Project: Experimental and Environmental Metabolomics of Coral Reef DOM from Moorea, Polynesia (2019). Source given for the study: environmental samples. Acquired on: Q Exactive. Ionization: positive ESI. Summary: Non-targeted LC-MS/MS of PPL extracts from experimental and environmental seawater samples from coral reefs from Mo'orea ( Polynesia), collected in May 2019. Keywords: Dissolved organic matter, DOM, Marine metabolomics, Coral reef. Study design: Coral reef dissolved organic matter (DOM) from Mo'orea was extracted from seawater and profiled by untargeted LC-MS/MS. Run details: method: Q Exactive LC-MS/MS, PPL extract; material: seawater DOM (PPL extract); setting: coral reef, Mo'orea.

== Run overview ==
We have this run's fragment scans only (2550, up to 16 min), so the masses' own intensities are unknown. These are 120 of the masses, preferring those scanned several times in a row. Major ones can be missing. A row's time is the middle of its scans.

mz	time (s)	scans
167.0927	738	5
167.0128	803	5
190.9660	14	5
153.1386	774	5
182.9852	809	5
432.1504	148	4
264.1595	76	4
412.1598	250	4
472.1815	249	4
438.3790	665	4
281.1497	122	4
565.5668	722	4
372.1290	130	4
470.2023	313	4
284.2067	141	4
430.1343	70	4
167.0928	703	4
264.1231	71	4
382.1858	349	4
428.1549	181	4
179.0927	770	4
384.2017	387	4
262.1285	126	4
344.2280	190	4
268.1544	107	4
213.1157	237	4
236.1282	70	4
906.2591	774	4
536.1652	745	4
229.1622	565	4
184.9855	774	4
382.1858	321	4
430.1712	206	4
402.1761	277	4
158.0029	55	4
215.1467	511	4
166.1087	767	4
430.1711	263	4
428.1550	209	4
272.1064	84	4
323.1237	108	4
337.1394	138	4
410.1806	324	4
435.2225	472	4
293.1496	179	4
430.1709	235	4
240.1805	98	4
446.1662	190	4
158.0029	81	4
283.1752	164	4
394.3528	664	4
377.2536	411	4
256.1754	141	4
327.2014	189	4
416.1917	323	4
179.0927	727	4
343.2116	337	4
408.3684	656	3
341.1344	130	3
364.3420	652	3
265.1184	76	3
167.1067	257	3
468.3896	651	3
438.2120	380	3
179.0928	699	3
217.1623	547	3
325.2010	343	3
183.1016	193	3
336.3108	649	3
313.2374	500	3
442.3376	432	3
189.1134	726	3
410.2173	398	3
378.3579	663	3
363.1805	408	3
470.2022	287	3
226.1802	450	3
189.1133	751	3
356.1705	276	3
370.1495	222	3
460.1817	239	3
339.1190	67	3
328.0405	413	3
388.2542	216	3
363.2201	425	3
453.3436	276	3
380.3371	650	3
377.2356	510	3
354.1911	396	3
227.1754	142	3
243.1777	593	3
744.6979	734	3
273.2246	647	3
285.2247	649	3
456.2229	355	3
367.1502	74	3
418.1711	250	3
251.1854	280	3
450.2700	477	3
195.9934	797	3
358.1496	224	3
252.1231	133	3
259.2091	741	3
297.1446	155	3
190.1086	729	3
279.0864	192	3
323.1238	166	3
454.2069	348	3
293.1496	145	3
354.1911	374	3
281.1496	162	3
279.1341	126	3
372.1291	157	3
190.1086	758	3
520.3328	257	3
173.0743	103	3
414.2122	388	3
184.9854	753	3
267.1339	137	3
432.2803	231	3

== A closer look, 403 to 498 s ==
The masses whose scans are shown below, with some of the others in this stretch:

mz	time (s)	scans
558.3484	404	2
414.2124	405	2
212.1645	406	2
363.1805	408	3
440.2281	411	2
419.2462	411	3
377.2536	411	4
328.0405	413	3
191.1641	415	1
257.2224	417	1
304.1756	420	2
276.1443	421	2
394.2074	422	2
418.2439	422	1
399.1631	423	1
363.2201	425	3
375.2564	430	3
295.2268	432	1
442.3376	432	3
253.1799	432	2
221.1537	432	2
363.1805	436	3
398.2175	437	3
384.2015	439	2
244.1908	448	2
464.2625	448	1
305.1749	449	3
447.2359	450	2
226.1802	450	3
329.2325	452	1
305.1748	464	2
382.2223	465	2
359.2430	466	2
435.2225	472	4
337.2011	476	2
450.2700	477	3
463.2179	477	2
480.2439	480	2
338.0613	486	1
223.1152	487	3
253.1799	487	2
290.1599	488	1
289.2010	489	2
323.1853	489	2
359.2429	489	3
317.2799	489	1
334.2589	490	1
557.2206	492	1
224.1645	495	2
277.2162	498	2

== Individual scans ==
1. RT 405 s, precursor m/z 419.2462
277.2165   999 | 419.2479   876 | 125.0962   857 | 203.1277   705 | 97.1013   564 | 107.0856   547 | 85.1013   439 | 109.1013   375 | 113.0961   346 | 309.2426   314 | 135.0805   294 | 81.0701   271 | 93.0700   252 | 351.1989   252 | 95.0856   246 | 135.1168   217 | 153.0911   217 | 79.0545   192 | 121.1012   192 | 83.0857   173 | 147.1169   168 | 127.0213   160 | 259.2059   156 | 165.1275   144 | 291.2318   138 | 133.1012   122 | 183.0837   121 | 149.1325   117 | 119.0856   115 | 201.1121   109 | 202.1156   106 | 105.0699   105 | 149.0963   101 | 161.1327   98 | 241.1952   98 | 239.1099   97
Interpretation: Tentative composition C20H36NO8+. What was isolated is the M+1 isotope of that ion.

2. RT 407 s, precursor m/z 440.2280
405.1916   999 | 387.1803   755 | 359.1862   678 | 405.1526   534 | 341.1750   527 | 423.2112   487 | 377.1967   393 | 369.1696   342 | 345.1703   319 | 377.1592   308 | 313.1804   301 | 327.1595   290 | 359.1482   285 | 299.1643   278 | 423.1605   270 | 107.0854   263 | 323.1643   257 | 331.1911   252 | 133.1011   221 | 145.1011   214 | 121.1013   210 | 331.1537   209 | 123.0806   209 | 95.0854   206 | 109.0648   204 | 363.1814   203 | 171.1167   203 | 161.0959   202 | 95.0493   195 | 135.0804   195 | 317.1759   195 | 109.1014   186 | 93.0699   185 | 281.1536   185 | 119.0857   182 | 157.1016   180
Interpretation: Ion C22H34NO8+, likely [M+NH4]+ of C22H30O8; structure open.
Fragment ions:
- 93.0699 C7H9+
- 95.0493 C6H7O+
- 95.0854 C7H11+
- 107.0854 C8H11+
- 109.0648 C7H9O+
- 109.1014 C8H13+
- 119.0857 C9H11+
- 121.1013 C9H13+
- 123.0806 C8H11O+
- 133.1011 C10H13+
- 135.0804 C9H11O+
- 145.1011 C11H13+
- 157.1016 C12H13+
- 161.0959 C11H13O+
- 171.1167 C13H15+
- 281.1536 C19H21O2+
- 299.1643 C19H23O3+
- 313.1804 C20H25O3+
- 317.1759 C19H25O4+
- 323.1643 C21H23O3+
- 327.1595 C20H23O4+
- 331.1537 C19H23O5+
- 331.1911 C20H27O4+
- 341.1750 C21H25O4+
- 345.1703 C20H25O5+
- 359.1482 C20H23O6+
- 359.1862 C21H27O5+
- 363.1814 C20H27O6+
- 369.1696 C22H25O5+
- 377.1592 C20H25O7+
- 377.1967 C21H29O6+
- 387.1803 C22H27O6+
- 405.1916 C22H29O7+

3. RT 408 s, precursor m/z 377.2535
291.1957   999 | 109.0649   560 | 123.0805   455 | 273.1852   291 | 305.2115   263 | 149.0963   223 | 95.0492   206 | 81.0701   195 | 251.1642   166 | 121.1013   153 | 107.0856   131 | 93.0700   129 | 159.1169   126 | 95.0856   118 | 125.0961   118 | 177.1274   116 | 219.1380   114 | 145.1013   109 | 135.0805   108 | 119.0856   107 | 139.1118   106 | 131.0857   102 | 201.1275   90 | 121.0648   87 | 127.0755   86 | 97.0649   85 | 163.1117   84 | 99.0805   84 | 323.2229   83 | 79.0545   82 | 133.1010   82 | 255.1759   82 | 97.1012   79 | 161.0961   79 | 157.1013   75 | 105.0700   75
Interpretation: Ion C19H37O7+, likely [M+H]+ of C19H36O7; structure open.
Fragment ions:
- 79.0545 C6H7+
- 81.0701 C6H9+
- 93.0700 C7H9+
- 95.0492 C6H7O+
- 95.0856 C7H11+
- 97.0649 C6H9O+
- 97.1012 C7H13+
- 99.0805 C6H11O+
- 105.0700 C8H9+
- 107.0856 C8H11+
- 109.0649 C7H9O+
- 119.0856 C9H11+
- 121.0648 C8H9O+
- 121.1013 C9H13+
- 123.0805 C8H11O+
- 125.0961 C8H13O+
- 127.0755 C7H11O2+
- 131.0857 C10H11+
- 133.1010 C10H13+
- 135.0805 C9H11O+
- 139.1118 C9H15O+
- 145.1013 C11H13+
- 149.0963 C10H13O+
- 157.1013 C12H13+
- 159.1169 C12H15+
- 161.0961 C11H13O+
- 163.1117 C11H15O+
- 177.1274 C12H17O+
- 201.1275 C14H17O+
- 273.1852 C18H25O2+
- 291.1957 C18H27O3+
- 305.2115 C19H29O3+

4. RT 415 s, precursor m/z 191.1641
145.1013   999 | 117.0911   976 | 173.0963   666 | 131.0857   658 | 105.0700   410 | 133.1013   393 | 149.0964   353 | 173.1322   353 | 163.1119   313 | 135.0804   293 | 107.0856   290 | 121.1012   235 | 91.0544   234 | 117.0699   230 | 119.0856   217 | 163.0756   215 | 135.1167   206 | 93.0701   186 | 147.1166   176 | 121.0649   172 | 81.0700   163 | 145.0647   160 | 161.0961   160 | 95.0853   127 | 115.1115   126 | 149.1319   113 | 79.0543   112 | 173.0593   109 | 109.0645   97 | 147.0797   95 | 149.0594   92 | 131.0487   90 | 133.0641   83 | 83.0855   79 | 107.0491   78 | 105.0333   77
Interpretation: Ion C10H23O3+, likely [M+H]+ of C10H22O3; structure open. Much of the strong signal is not assigned to this ion.

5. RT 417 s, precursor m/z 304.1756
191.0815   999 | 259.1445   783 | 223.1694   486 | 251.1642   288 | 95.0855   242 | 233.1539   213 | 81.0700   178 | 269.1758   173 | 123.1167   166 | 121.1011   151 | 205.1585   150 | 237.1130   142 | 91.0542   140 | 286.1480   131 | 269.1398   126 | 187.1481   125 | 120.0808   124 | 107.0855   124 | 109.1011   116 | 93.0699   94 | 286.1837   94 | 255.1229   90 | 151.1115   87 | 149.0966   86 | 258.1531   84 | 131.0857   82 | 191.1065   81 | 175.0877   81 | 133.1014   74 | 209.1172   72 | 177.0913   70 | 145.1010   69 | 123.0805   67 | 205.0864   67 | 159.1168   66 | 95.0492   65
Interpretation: The ion is C14H26NO6+. A better scan would help confirm this.

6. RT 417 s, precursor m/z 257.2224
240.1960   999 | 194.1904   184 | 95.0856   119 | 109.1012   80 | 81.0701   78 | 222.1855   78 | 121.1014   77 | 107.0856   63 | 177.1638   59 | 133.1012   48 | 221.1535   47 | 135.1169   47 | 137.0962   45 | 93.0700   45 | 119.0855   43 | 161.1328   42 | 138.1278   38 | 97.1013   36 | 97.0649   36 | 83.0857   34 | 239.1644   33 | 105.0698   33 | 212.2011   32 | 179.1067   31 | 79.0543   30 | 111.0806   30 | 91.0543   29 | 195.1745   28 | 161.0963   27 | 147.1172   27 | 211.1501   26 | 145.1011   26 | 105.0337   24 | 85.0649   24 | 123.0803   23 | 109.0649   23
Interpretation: Ion C14H29N2O2+, likely [M+H]+ of C14H28N2O2; structure open. Likely class: Fatty Acyls.
Fragment ions:
- 81.0701 C6H9+
- 93.0700 C7H9+
- 95.0856 C7H11+
- 107.0856 C8H11+
- 109.1012 C8H13+
- 119.0855 C9H11+
- 121.1014 C9H13+
- 133.1012 C10H13+
- 135.1169 C10H15+
- 137.0962 C9H13O+
- 161.1328 C12H17+
- 177.1638 C13H21+
- 194.1904 C13H24N+
- 222.1855 C14H24NO+
- 240.1960 C14H26NO2+
Ranked candidates:
- tetradecanediamide, NC(=O)CCCCCCCCCCCCC(N)=O as [M+H]+, p=0.44
- 13-cyanotridecanoic acid, N#CCCCCCCCCCCCCC(=O)O as [M+NH4]+, p=0.07
- other, p=0.49

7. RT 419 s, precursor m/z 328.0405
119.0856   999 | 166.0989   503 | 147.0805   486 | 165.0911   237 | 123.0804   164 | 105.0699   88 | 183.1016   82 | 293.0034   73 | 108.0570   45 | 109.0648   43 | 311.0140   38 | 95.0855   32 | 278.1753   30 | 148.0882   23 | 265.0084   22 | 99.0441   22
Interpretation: Small ions: 123.0804 C8H11O+, 119.0856 C9H11+, 105.0699 C8H9+. Tentative formulas, best first: C14H15ClNO4S+ 0.44. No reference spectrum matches.

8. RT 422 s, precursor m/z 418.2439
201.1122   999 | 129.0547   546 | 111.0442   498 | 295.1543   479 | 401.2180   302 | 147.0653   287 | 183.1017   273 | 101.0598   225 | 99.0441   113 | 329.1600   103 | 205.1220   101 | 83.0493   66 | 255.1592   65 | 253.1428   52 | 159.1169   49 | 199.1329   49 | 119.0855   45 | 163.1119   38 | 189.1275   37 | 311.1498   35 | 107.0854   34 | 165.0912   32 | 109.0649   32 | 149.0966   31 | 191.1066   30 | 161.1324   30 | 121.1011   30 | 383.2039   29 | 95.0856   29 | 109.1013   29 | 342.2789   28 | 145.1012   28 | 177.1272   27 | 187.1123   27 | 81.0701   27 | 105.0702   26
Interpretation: The ion is C20H36NO8+.
Fragment ions:
- 83.0493 C5H7O+
- 99.0441 C5H7O2+
- 101.0598 C5H9O2+
- 111.0442 C6H7O2+
- 119.0855 C9H11+
- 129.0547 C6H9O3+
- 147.0653 C6H11O4+
- 159.1169 C12H15+
- 183.1017 C10H15O3+
- 199.1329 C11H19O3+
- 201.1122 C10H17O4+
- 205.1220 C13H17O2+
- 253.1428 C14H21O4+
- 255.1592 C14H23O4+
- 329.1600 C16H25O7+
- 401.2180 C20H33O8+

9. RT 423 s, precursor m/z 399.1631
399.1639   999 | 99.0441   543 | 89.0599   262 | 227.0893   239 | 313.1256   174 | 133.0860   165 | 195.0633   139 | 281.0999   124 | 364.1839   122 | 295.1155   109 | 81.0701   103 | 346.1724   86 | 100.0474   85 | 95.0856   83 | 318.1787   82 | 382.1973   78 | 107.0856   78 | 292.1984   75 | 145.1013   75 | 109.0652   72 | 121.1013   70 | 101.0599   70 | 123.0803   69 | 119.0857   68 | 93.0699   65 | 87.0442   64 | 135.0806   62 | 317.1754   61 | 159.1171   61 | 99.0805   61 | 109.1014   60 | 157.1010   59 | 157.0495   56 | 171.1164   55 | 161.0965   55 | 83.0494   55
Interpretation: Ion C17H28NaO9+, likely [M+Na]+ of C17H28O9; structure open. A better scan would help confirm this.
Fragment ions:
- 81.0701 C6H9+
- 83.0494 C5H7O+
- 87.0442 C4H7O2+
- 89.0599 C4H9O2+
- 93.0699 C7H9+
- 95.0856 C7H11+
- 99.0441 C5H7O2+
- 99.0805 C6H11O+
- 101.0599 C5H9O2+
- 107.0856 C8H11+
- 109.0652 C7H9O+
- 109.1014 C8H13+
- 119.0857 C9H11+
- 121.1013 C9H13+
- 123.0803 C8H11O+
- 133.0860 C6H13O3+
- 135.0806 C9H11O+
- 145.1013 C11H13+
- 157.0495 C7H9O4+
- 157.1010 C12H13+
- 159.1171 C12H15+
- 161.0965 C11H13O+
- 171.1164 C13H15+
- 195.0633 C8H12NaO4+
- 227.0893 C9H16NaO5+
- 281.0999 C12H18NaO6+
- 295.1155 C13H20NaO6+
- 313.1256 C13H22NaO7+
- 399.1639 C17H28NaO9+ (precursor)

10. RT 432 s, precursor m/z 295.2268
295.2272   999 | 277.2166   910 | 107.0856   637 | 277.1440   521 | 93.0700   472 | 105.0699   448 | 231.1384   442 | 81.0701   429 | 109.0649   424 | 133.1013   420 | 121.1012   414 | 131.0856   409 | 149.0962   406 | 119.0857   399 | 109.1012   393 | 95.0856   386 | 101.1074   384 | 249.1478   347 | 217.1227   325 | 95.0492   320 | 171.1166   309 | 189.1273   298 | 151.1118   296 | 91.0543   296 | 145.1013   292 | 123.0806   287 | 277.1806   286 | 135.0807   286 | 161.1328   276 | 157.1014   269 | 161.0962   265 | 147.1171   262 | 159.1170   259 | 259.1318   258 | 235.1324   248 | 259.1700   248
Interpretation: Ion C18H31O3+, likely [M+H]+ of C18H30O3; structure open.
Fragment ions:
- 81.0701 C6H9+
- 91.0543 C7H7+
- 93.0700 C7H9+
- 95.0492 C6H7O+
- 95.0856 C7H11+
- 105.0699 C8H9+
- 107.0856 C8H11+
- 109.0649 C7H9O+
- 109.1012 C8H13+
- 119.0857 C9H11+
- 121.1012 C9H13+
- 123.0806 C8H11O+
- 131.0856 C10H11+
- 133.1013 C10H13+
- 135.0807 C9H11O+
- 145.1013 C11H13+
- 147.1171 C11H15+
- 149.0962 C10H13O+
- 151.1118 C10H15O+
- 157.1014 C12H13+
- 159.1170 C12H15+
- 161.0962 C11H13O+
- 161.1328 C12H17+
- 277.2166 C18H29O2+
- 295.2272 C18H31O3+ (precursor)

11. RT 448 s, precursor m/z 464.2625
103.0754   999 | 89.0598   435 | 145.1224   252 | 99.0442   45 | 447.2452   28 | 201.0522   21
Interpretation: Tentative composition C23H39NNaO7+. Another ion of the same compound would help confirm this.
Fragment ions:
- 89.0598 C4H9O2+
- 99.0442 C5H7O2+
- 103.0754 C5H11O2+
- 145.1224 C8H17O2+

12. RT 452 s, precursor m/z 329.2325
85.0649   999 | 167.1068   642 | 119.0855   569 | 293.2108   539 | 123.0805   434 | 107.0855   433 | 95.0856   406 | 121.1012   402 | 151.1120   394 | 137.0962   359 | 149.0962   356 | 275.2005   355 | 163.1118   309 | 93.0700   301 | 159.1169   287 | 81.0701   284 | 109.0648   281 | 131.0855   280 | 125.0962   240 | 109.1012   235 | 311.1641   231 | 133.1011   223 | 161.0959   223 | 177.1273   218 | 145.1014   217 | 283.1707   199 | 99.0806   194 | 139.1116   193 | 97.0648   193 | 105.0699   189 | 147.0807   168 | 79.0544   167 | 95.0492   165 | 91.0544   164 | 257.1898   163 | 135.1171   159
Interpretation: The ion is C18H33O5+.
Fragment ions:
- 79.0544 C6H7+
- 81.0701 C6H9+
- 85.0649 C5H9O+
- 91.0544 C7H7+
- 93.0700 C7H9+
- 95.0492 C6H7O+
- 95.0856 C7H11+
- 97.0648 C6H9O+
- 99.0806 C6H11O+
- 105.0699 C8H9+
- 107.0855 C8H11+
- 109.0648 C7H9O+
- 109.1012 C8H13+
- 119.0855 C9H11+
- 121.1012 C9H13+
- 123.0805 C8H11O+
- 125.0962 C8H13O+
- 131.0855 C10H11+
- 133.1011 C10H13+
- 135.1171 C10H15+
- 137.0962 C9H13O+
- 139.1116 C9H15O+
- 145.1014 C11H13+
- 147.0807 C10H11O+
- 149.0962 C10H13O+
- 151.1120 C10H15O+
- 159.1169 C12H15+
- 161.0959 C11H13O+
- 163.1118 C11H15O+
- 167.1068 C10H15O2+
- 177.1273 C12H17O+
- 257.1898 C18H25O+
- 275.2005 C18H27O2+
- 293.2108 C18H29O3+

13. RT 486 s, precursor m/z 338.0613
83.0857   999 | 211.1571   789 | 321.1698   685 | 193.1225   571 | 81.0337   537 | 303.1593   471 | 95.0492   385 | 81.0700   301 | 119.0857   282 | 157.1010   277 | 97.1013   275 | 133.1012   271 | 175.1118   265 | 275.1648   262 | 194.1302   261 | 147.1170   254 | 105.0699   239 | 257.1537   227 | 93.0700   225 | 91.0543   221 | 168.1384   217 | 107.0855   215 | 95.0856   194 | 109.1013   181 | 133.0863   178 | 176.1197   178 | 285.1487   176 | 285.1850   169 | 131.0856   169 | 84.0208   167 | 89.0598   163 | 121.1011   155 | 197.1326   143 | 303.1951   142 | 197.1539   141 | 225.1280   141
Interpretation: Small ions: 133.1012 C10H13+, 133.0863 C6H13O3+, 131.0856 C10H11+, 121.1011 C9H13+, 119.0857 C9H11+, 109.1013 C8H13+, 107.0855 C8H11+, 105.0699 C8H9+, 97.1013 C7H13+, 95.0856 C7H11+, 95.0492 C6H7O+, 93.0700 C7H9+, 91.0543 C7H7+, 89.0598 C4H9O2+, 83.0857 C6H11+, 81.0700 C6H9+, 81.0337 C5H5O+. Commonly read as 133.0863 (polyethylene glycol unit), 91.0543 (benzyl or tropylium), 89.0598 (polyethylene glycol unit), though other structures fit. No formula scored well. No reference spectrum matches.

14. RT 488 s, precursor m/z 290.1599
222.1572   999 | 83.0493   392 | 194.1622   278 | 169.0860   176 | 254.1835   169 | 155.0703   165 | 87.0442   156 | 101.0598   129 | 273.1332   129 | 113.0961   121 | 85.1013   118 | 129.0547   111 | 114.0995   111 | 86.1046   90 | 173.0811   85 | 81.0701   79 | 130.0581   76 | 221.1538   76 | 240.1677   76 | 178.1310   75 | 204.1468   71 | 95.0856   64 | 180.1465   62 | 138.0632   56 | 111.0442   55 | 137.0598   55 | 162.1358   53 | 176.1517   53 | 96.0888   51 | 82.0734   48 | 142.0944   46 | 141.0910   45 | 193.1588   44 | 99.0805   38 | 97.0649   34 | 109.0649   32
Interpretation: Ion C13H24NO6+, likely [M+NH4]+ of C13H20O6; structure open.

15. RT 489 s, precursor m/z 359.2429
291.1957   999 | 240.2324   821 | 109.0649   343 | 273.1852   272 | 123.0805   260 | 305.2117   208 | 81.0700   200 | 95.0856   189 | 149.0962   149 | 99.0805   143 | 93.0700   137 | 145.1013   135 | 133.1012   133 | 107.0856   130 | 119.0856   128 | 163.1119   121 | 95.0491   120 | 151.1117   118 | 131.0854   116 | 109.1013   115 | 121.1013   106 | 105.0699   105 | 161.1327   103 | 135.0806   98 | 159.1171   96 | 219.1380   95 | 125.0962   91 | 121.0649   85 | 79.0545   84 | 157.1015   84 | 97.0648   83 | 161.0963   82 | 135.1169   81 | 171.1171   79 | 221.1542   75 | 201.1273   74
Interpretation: Ion C19H35O6+, likely [M+H]+ of C19H34O6; structure open. Likely class: Fatty Acyls. A better scan would help confirm this.
Fragment ions:
- 79.0545 C6H7+
- 81.0700 C6H9+
- 93.0700 C7H9+
- 95.0491 C6H7O+
- 95.0856 C7H11+
- 97.0648 C6H9O+
- 99.0805 C6H11O+
- 105.0699 C8H9+
- 107.0856 C8H11+
- 109.0649 C7H9O+
- 109.1013 C8H13+
- 119.0856 C9H11+
- 121.0649 C8H9O+
- 121.1013 C9H13+
- 123.0805 C8H11O+
- 125.0962 C8H13O+
- 131.0854 C10H11+
- 133.1012 C10H13+
- 135.0806 C9H11O+
- 135.1169 C10H15+
- 145.1013 C11H13+
- 149.0962 C10H13O+
- 151.1117 C10H15O+
- 157.1015 C12H13+
- 159.1171 C12H15+
- 161.0963 C11H13O+
- 161.1327 C12H17+
- 163.1119 C11H15O+
- 171.1171 C13H15+
- 273.1852 C18H25O2+
- 291.1957 C18H27O3+
- 305.2117 C19H29O3+

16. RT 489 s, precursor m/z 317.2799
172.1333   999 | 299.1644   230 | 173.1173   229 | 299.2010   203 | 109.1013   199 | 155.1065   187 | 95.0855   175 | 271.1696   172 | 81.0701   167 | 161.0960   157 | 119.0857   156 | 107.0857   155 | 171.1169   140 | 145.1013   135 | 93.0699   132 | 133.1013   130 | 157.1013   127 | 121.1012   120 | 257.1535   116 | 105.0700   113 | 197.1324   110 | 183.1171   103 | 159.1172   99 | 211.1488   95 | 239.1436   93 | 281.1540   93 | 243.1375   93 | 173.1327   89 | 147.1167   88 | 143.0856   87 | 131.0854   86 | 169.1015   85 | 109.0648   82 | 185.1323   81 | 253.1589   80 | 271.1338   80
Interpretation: Tentative composition C17H37N2O3+. Another ion of the same compound would help confirm this.
Fragment ions:
- 81.0701 C6H9+
- 93.0699 C7H9+
- 95.0855 C7H11+
- 105.0700 C8H9+
- 107.0857 C8H11+
- 109.0648 C7H9O+
- 109.1013 C8H13+
- 119.0857 C9H11+
- 121.1012 C9H13+
- 131.0854 C10H11+
- 133.1013 C10H13+
- 143.0856 C11H11+
- 145.1013 C11H13+
- 147.1167 C11H15+
- 155.1065 C9H15O2+
- 157.1013 C12H13+
- 159.1172 C12H15+
- 161.0960 C11H13O+
- 171.1169 C13H15+
- 172.1333 C9H18NO2+
- 173.1173 C9H17O3+
- 173.1327 C13H17+

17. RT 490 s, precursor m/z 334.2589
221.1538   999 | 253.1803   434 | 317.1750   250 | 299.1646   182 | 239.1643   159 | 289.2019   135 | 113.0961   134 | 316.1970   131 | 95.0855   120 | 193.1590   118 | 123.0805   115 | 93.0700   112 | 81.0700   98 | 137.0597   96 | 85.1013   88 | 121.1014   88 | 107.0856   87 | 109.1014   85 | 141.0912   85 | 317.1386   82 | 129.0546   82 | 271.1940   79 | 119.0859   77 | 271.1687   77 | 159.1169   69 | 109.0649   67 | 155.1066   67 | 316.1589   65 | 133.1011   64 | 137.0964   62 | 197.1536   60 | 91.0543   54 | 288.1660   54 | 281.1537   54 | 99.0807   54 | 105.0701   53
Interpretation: Ion C17H36NO5+, likely [M+NH4]+ of C17H32O5; structure open.
Fragment ions:
- 81.0700 C6H9+
- 85.1013 C6H13+
- 91.0543 C7H7+
- 93.0700 C7H9+
- 95.0855 C7H11+
- 99.0807 C6H11O+
- 105.0701 C8H9+
- 107.0856 C8H11+
- 109.0649 C7H9O+
- 109.1014 C8H13+
- 113.0961 C7H13O+
- 119.0859 C9H11+
- 121.1014 C9H13+
- 123.0805 C8H11O+
- 129.0546 C6H9O3+
- 133.1011 C10H13+
- 137.0597 C8H9O2+
- 137.0964 C9H13O+
- 141.0912 C8H13O2+
- 155.1066 C9H15O2+
- 159.1169 C12H15+
- 221.1538 C14H21O2+
- 239.1643 C14H23O3+
- 253.1803 C15H25O3+
- 289.2019 C15H29O5+

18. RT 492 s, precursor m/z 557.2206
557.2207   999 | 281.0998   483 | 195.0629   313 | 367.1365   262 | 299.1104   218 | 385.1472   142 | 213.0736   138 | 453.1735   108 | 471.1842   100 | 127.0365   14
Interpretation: Likely CC(O)CC(=O)OC(C)CC(=O)OC(C)CC(=O)OC(C)CC(=O)OC(C)CC(=O)OC(C)CC(=O)O (C24H38O13, [M+Na]+).
Fragment ions:
- 195.0629 C8H12NaO4+
- 213.0736 C8H14NaO5+
- 281.0998 C12H18NaO6+
- 299.1104 C12H20NaO7+
- 367.1365 C16H24NaO8+
- 385.1472 C16H26NaO9+
- 453.1735 C20H30NaO10+
- 471.1842 C20H32NaO11+
- 557.2207 C24H38NaO13+ (precursor)
Ranked candidates for C24H38O13 [M+Na]+:
- CC(O)CC(=O)OC(C)CC(=O)OC(C)CC(=O)OC(C)CC(=O)OC(C)CC(=O)OC(C)CC(=O)O, p=0.79
- other, p=0.21

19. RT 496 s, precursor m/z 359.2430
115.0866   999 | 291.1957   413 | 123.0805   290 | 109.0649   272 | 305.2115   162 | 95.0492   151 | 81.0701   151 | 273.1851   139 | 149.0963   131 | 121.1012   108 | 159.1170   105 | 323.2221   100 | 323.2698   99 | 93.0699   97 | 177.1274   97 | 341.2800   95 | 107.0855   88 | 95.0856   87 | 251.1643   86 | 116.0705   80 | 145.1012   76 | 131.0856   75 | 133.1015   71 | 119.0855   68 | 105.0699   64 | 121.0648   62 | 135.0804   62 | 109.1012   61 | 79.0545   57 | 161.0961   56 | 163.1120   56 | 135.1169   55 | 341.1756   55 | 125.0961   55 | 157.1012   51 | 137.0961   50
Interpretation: Ion C19H35O6+, likely [M+H]+ of C19H34O6; structure open. Likely class: Fatty Acyls. A better scan would help confirm this.
Fragment ions:
- 79.0545 C6H7+
- 81.0701 C6H9+
- 93.0699 C7H9+
- 95.0492 C6H7O+
- 95.0856 C7H11+
- 105.0699 C8H9+
- 107.0855 C8H11+
- 109.0649 C7H9O+
- 109.1012 C8H13+
- 119.0855 C9H11+
- 121.0648 C8H9O+
- 121.1012 C9H13+
- 123.0805 C8H11O+
- 125.0961 C8H13O+
- 131.0856 C10H11+
- 133.1015 C10H13+
- 135.0804 C9H11O+
- 135.1169 C10H15+
- 137.0961 C9H13O+
- 145.1012 C11H13+
- 149.0963 C10H13O+
- 157.1012 C12H13+
- 159.1170 C12H15+
- 161.0961 C11H13O+
- 163.1120 C11H15O+
- 177.1274 C12H17O+
- 273.1851 C18H25O2+
- 291.1957 C18H27O3+
- 305.2115 C19H29O3+
- 323.2221 C19H31O4+

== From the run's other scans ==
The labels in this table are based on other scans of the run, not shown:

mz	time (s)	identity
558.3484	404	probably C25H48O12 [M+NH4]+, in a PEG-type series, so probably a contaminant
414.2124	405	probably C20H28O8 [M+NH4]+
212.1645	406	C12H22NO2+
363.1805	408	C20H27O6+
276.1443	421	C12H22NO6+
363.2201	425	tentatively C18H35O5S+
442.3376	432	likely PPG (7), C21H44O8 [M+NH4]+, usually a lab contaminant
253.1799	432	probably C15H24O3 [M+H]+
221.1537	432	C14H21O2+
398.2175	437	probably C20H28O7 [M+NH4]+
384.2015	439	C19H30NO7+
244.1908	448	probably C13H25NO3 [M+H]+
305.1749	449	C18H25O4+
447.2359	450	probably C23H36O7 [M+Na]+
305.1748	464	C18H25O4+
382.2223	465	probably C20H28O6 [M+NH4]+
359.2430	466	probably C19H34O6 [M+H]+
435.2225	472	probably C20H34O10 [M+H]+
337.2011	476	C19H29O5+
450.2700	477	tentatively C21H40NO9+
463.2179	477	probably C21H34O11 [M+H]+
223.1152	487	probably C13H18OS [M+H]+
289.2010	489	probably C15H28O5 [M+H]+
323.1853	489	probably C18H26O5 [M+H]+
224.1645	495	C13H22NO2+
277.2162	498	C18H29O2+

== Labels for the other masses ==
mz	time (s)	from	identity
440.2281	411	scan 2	probably C22H30O8 [M+NH4]+
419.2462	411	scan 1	perhaps an isotope peak of C20H36NO8+
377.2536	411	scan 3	probably C19H36O7 [M+H]+
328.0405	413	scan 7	not assigned
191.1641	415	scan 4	probably C10H22O3 [M+H]+ (the spectrum may be mixed)
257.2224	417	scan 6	probably C14H28N2O2 [M+H]+
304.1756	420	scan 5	probably C14H26NO6+
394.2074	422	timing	probably [M+NH4]+ of the molecule that gives 399.1631 (C17H28O9)
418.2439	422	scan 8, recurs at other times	C20H36NO8+ (perhaps background, or a peak's tail)
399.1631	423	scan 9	probably C17H28O9 [M+Na]+
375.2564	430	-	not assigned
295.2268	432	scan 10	probably C18H30O3 [M+H]+
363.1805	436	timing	probably [M+H-H2O]+ of the molecule that gives 398.2175 (C20H28O7)
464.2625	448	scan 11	tentatively C23H39NNaO7+
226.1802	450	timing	probably [M+H-H2O]+ of the molecule that gives 244.1908 (C13H25NO3)
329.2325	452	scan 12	C18H33O5+
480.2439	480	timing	probably [M+NH4]+ of the molecule that gives 463.2179 (C21H34O11)
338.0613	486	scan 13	not assigned
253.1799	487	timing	probably [M+H-2H2O]+ of the molecule that gives 289.2010 (C15H28O5)
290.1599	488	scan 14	probably C13H20O6 [M+NH4]+
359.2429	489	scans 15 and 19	probably C19H34O6 [M+H]+
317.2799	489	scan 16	tentatively C17H37N2O3+
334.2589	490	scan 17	probably C17H32O5 [M+NH4]+
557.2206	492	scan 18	likely CC(O)CC(=O)OC(C)CC(=O)OC(C)CC(=O)OC(C)CC(=O)OC(C)CC(=O)OC(C)CC(=O)O, C24H38O13 [M+Na]+, usually a lab contaminant

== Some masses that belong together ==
- At 423 s, 2 masses probably come from one molecule, C17H28O9: 399.1631 [M+Na]+ and 394.2074 [M+NH4]+.
- At 437 s, 2 masses probably come from one molecule, C20H28O7: 398.2175 [M+NH4]+ and 363.1805 [M+H-H2O]+.
- At 448 s, 2 masses probably come from one molecule, C13H25NO3: 244.1908 [M+H]+ and 226.1802 [M+H-H2O]+.
- At 477 s, 2 masses probably come from one molecule, C21H34O11: 463.2179 [M+H]+ and 480.2439 [M+NH4]+.
- At 489 s, 2 masses probably come from one molecule, C15H28O5: 289.2010 [M+H]+ and 253.1799 [M+H-2H2O]+.